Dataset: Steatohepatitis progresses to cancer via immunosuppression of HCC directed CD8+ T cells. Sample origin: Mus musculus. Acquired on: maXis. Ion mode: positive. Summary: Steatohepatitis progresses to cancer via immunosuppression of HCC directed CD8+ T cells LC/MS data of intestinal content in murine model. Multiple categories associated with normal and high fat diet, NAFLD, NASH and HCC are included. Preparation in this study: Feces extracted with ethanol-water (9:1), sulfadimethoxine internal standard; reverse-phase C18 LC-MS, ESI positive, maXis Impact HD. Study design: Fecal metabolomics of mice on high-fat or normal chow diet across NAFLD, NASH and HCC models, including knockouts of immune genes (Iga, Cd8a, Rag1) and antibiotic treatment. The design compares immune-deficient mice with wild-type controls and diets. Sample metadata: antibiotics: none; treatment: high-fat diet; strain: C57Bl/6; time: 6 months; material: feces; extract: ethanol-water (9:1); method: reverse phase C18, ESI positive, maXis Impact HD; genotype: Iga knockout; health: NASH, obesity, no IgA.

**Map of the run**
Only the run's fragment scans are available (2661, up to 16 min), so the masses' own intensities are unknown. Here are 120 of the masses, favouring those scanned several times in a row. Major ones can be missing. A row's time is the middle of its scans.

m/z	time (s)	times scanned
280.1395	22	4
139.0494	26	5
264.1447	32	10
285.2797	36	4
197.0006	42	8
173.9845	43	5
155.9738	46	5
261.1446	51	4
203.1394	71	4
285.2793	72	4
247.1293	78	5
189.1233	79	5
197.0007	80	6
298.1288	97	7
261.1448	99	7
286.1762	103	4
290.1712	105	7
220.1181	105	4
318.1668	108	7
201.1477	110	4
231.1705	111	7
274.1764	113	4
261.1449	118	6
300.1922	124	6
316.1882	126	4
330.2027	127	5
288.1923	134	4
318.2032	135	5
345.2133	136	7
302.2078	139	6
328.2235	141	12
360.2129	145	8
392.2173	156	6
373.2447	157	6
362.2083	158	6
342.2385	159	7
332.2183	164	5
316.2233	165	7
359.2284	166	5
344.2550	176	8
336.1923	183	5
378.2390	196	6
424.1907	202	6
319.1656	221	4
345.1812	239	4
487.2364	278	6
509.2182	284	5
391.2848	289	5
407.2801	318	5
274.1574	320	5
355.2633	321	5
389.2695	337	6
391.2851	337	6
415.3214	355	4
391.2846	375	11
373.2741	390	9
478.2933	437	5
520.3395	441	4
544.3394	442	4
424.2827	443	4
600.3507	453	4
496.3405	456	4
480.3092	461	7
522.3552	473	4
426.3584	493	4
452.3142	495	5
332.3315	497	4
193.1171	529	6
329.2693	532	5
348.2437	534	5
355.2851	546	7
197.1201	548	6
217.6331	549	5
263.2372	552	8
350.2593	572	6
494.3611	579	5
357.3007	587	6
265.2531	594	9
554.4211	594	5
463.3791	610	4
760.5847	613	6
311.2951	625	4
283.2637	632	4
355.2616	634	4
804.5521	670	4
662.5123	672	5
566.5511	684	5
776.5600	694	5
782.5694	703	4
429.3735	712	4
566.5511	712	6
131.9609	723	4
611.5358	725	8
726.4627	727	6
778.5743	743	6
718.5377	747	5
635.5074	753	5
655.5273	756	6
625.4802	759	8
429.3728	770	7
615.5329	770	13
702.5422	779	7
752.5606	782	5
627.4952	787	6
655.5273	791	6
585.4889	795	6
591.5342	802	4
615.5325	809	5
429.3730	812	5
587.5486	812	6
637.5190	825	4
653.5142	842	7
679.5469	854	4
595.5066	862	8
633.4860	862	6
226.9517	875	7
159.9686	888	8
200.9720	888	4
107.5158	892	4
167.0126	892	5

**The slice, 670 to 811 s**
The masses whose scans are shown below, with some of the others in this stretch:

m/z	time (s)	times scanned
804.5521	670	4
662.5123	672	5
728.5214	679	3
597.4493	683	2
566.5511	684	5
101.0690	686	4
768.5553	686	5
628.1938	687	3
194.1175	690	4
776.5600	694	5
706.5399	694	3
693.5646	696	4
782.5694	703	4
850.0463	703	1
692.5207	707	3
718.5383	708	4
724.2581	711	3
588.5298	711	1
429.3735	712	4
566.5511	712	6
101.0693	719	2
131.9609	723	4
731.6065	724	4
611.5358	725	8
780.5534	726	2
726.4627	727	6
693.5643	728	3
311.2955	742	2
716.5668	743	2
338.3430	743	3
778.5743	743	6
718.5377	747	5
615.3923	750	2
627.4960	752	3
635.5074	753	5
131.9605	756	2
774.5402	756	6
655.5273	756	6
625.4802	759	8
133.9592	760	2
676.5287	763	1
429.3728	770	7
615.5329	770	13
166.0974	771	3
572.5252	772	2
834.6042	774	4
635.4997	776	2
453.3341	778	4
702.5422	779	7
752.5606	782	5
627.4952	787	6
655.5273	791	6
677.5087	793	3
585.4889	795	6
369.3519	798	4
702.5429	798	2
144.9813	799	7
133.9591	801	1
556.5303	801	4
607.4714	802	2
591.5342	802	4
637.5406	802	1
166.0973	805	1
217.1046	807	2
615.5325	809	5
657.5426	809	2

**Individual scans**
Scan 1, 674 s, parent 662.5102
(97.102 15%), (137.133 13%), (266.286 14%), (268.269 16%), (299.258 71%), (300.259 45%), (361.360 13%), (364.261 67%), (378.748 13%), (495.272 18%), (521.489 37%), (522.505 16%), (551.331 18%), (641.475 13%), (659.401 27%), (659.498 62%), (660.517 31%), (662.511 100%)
Ion formula probably C36H73NO7P+. A better scan would help confirm this.

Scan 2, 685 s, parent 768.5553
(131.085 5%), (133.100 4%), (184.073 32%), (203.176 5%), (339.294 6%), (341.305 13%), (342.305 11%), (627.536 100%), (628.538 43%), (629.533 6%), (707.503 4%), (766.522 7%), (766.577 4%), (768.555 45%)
Composition C43H79NO8P+; not identified further. Class: Glycerophospholipids.
Assigned peaks:
- 131.085: C10H11+
- 184.073: C5H15NO4P+
- 341.305: C21H41O3+
- 627.536: C41H71O4+ loss of C2H8NO4P
- 707.503: C41H72O7P+ loss of C2H7NO
- 768.555: C43H79NO8P+ precursor

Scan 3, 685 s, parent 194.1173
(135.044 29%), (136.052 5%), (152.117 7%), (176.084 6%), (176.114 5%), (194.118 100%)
Composition C11H16NO2+; not identified further.
Assigned peaks:
- 135.044: C8H7O2+ loss of C3H9N
- 136.052: C8H8O2+•
- 194.118: C11H16NO2+ precursor

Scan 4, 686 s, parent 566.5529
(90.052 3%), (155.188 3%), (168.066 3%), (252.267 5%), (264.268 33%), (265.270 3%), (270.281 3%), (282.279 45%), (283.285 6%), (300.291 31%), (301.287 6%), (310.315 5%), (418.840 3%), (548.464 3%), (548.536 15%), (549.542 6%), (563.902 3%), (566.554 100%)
Cer 18:1;O2/18:0, C36H71NO3, [M+H]+; ceramide by its class-specific fragments.
Assigned peaks:
- 252.267: C17H34N+
- 264.268: C18H34N+
- 282.279: C18H36NO+
- 301.287: C22H37+
- 548.536: C36H70NO2+ loss of H2O
- 566.554: C36H72NO3+ precursor

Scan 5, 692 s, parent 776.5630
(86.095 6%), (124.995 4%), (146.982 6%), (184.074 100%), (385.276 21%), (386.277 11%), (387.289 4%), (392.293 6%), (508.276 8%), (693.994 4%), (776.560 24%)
Composition C45H79NO7P+; not identified further. Class: Glycerophospholipids.
Assigned peaks:
- 184.074: C5H15NO4P+
- 385.276: C28H35N+•
- 387.289: C25H39O3+
- 776.560: C45H79NO7P+ precursor

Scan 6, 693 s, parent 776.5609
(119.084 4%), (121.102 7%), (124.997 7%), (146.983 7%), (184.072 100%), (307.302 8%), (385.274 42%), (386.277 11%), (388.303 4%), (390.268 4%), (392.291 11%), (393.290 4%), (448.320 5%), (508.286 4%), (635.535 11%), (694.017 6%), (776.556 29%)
Composition C45H79NO7P+; not identified further. Class: Glycerophospholipids.
Assigned peaks:
- 119.084: C9H11+
- 121.102: C9H13+
- 146.983: C4H4O4P+
- 184.072: C5H15NO4P+
- 385.274: C25H37O3+
- 392.291: C20H43NO4P+
- 776.556: C45H79NO7P+ precursor

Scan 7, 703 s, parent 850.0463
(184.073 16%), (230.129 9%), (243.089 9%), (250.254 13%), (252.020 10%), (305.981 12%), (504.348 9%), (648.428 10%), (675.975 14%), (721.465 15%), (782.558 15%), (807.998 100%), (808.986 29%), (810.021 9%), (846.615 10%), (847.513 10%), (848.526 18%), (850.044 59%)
Precursor loses C3H6 to 807.998. Formula: undetermined. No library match.

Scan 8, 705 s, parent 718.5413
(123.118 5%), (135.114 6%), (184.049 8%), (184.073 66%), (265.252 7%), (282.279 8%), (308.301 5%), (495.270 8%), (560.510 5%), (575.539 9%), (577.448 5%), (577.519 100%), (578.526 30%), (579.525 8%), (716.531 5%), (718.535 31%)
Composition C39H77NO8P+; not identified further.
Assigned peaks:
- 184.073: C5H15NO4P+
- 265.252: C18H33O+
- 282.279: C18H36NO+
- 575.539: C38H71O3+ loss of CH6NO5P
- 577.519: C37H69O4+ loss of C2H8NO4P
- 578.526: C33H73NO4P+ loss of C6H4O4
- 718.535: C39H77NO8P+ precursor

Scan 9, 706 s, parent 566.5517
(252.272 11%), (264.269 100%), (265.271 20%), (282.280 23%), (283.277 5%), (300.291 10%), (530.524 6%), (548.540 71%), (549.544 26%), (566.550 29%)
ceramide; Cer 18:1;O2/18:0; C36H71NO3; [M+H]+. Double-bond positions are not determined.
Assigned peaks:
- 264.269: C18H34N+
- 548.540: C36H70NO2+ loss of H2O
- 566.550: C36H72NO3+ precursor

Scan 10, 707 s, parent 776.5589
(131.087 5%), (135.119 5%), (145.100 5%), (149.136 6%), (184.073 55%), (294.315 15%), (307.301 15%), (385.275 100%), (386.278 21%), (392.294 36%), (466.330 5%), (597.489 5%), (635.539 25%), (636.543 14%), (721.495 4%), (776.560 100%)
Composition C45H79NO7P+; not identified further. Class: Glycerophospholipids.
Assigned peaks:
- 145.100: C11H13+
- 184.073: C5H15NO4P+
- 294.315: C20H40N+
- 392.294: C27H38NO+
- 635.539: C43H71O3+ loss of C2H8NO4P
- 776.560: C45H79NO7P+ precursor

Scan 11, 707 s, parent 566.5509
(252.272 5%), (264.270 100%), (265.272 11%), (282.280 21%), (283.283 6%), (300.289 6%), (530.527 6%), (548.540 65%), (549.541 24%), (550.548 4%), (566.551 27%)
ceramide; Cer 18:1;O2/18:0; C36H71NO3; [M+H]+.
Assigned peaks:
- 282.280: C18H36NO+
- 300.289: C18H38NO2+
- 530.527: C36H68NO+ loss of 2 H2O
- 548.540: C36H70NO2+ loss of H2O
- 566.551: C36H72NO3+ precursor

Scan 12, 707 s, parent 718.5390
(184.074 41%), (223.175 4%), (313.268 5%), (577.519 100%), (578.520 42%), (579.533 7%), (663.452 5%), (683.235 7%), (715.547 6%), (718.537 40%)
Composition C39H77NO8P+; not identified further. Class: Glycerophospholipids.
Assigned peaks:
- 577.519: C37H69O4+ loss of C2H8NO4P
- 579.533: C37H71O4+ loss of C2H6NO4P
- 718.537: C39H77NO8P+ precursor

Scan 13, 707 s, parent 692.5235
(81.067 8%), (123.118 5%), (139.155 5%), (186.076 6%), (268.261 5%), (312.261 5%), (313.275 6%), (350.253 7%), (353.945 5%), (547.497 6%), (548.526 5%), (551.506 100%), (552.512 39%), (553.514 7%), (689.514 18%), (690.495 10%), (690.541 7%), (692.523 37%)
Lipid: PE 32:0 (C37H74NO8P, [M+H]+).
Assigned peaks:
- 186.076: C8H12NO4+
- 268.261: C17H34NO+
- 692.523: C37H75NO8P+ precursor

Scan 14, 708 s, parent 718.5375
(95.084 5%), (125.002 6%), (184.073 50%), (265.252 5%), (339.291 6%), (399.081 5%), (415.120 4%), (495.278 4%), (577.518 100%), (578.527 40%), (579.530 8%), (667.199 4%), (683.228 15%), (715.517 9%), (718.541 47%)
Composition C39H77NO8P+; not identified further. Class: Glycerophospholipids.
Assigned peaks:
- 184.073: C5H15NO4P+
- 265.252: C18H33O+
- 577.518: C37H69O4+ loss of C2H8NO4P
- 578.527: C33H73NO4P+ loss of C6H4O4
- 718.541: C39H77NO8P+ precursor

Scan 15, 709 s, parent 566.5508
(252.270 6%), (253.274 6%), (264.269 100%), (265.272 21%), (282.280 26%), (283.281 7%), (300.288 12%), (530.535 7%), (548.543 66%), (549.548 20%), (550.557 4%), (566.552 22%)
[M+H]+ of Cer 18:1;O2/18:0, C36H71NO3 (rule-based lipid annotation).
Assigned peaks:
- 264.269: C18H34N+
- 300.288: C18H38NO2+
- 566.552: C36H72NO3+ precursor

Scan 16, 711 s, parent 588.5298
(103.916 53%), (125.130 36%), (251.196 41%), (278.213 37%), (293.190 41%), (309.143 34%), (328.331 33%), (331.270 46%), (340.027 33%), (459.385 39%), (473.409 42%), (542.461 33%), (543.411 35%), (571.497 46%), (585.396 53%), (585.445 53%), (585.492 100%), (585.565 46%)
Ion formula probably C36H71NNaO3+. This ion alone may not settle the call.

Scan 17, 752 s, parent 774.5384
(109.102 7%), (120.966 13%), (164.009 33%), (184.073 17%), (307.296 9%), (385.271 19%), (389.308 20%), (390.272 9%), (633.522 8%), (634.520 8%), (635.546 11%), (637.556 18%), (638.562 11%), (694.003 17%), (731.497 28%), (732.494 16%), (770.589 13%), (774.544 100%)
Formula: undetermined. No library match.

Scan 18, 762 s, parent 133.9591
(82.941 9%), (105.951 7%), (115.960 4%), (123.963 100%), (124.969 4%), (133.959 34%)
Reads as inorganic or metal-containing ion.

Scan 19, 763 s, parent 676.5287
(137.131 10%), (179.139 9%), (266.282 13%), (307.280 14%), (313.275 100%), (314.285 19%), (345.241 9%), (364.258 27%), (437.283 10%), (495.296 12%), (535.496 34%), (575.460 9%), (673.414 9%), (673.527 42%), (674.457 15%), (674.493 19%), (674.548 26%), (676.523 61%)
Probably PE O-32:1, C37H74NO7P, as [M+H]+.
Assigned peaks:
- 137.131: C10H17+
- 266.282: C18H36N+
- 313.275: C22H35N+•
- 345.241: C22H33O3+
- 364.258: C22H36O4+•
- 575.460: C36H64O3P+
- 676.523: C37H75NO7P+ precursor

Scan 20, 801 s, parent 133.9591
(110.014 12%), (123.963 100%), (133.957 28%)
Reads as inorganic or metal-containing ion. A better scan would help confirm this.

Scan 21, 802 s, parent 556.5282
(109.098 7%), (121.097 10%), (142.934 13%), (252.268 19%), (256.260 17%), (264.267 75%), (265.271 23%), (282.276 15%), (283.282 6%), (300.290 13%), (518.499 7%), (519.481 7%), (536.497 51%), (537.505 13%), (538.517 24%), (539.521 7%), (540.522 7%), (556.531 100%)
Composition C34H70NO4+; not identified further. A better scan would help confirm this.

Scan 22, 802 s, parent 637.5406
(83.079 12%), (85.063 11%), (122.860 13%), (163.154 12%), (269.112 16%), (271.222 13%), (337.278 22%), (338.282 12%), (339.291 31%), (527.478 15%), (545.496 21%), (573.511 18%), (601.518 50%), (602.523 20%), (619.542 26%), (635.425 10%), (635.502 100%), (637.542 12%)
Ion formula probably C39H73O6+. Much of the strong signal is not assigned to this ion.

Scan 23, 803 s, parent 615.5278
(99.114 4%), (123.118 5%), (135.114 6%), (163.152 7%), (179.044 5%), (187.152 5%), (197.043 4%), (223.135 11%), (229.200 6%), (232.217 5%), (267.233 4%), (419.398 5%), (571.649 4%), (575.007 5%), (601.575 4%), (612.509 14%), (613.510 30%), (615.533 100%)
Formula: undetermined. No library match.

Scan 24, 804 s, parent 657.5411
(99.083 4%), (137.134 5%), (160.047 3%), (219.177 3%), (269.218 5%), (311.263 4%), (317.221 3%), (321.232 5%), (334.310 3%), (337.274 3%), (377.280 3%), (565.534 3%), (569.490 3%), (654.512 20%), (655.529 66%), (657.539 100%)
Ion formula probably C40H74NaO5+. A better scan would help confirm this.

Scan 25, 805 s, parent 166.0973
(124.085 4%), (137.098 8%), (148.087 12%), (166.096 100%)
Ion formula probably C8H12N3O+.

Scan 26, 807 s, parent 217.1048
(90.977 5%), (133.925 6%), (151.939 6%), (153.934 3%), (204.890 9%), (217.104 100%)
Reads as inorganic or metal-containing ion. A better scan would help confirm this.

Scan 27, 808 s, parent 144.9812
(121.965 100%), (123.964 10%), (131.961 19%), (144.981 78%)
Reads as inorganic or metal-containing ion.

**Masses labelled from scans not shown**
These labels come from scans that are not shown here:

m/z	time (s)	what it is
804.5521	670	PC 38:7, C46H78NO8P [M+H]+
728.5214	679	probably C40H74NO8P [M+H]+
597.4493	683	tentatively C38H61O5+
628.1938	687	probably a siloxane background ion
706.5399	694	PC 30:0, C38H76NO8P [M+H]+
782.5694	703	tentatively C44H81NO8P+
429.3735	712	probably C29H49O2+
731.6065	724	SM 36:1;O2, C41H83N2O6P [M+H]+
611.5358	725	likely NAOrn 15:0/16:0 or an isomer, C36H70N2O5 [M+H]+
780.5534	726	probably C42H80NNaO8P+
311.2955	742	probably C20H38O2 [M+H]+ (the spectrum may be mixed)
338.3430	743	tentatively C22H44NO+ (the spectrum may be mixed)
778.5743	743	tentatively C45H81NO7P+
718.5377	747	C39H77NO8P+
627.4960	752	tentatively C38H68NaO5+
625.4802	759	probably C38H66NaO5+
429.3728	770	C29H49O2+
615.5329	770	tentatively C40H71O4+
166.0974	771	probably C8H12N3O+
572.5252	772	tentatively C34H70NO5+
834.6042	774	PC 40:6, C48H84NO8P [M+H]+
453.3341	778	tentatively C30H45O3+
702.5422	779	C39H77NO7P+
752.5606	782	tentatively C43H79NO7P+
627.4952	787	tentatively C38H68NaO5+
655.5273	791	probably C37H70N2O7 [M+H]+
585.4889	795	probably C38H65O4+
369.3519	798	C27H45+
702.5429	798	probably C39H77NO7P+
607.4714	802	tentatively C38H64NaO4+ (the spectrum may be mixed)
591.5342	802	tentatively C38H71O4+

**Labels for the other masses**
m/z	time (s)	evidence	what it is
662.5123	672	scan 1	tentatively C36H73NO7P+
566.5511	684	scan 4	Cer 18:1;O2/18:0, C36H71NO3 [M+H]+
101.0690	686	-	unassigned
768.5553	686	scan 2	C43H79NO8P+
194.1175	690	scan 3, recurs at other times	C11H16NO2+ (perhaps background, or a peak's tail)
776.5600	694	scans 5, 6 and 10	C45H79NO7P+
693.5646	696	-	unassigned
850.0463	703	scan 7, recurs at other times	unassigned (perhaps background, or a peak's tail)
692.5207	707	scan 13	PE 32:0, C37H74NO8P [M+H]+
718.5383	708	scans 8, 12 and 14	C39H77NO8P+
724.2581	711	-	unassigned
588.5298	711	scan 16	tentatively C36H71NNaO3+
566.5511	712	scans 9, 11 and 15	Cer 18:1;O2/18:0, C36H71NO3 [M+H]+
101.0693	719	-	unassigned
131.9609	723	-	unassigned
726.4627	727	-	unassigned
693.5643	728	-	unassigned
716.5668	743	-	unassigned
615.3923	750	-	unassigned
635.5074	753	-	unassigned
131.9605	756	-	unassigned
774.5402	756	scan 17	unassigned
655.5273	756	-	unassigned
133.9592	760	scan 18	probably an inorganic or metal-containing ion
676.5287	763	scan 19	likely PE O-32:1, C37H74NO7P [M+H]+
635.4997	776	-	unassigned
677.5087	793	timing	probably [M+Na]+ of the molecule that gives 655.5273 (C37H70N2O7)
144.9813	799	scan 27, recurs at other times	probably an inorganic or metal-containing ion (perhaps background, or a peak's tail)
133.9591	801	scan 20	probably an inorganic or metal-containing ion
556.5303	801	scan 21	probably C34H70NO4+
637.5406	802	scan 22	tentatively C39H73O6+ (the spectrum may be mixed)
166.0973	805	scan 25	tentatively C8H12N3O+
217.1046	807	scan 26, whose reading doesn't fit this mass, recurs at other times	unassigned (perhaps background, or a peak's tail)
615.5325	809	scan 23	unassigned
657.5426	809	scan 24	tentatively C40H74NaO5+

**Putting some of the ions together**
- At 791 s, 2 masses probably come from one molecule, C37H70N2O7: 655.5273 [M+H]+ and 677.5087 [M+Na]+.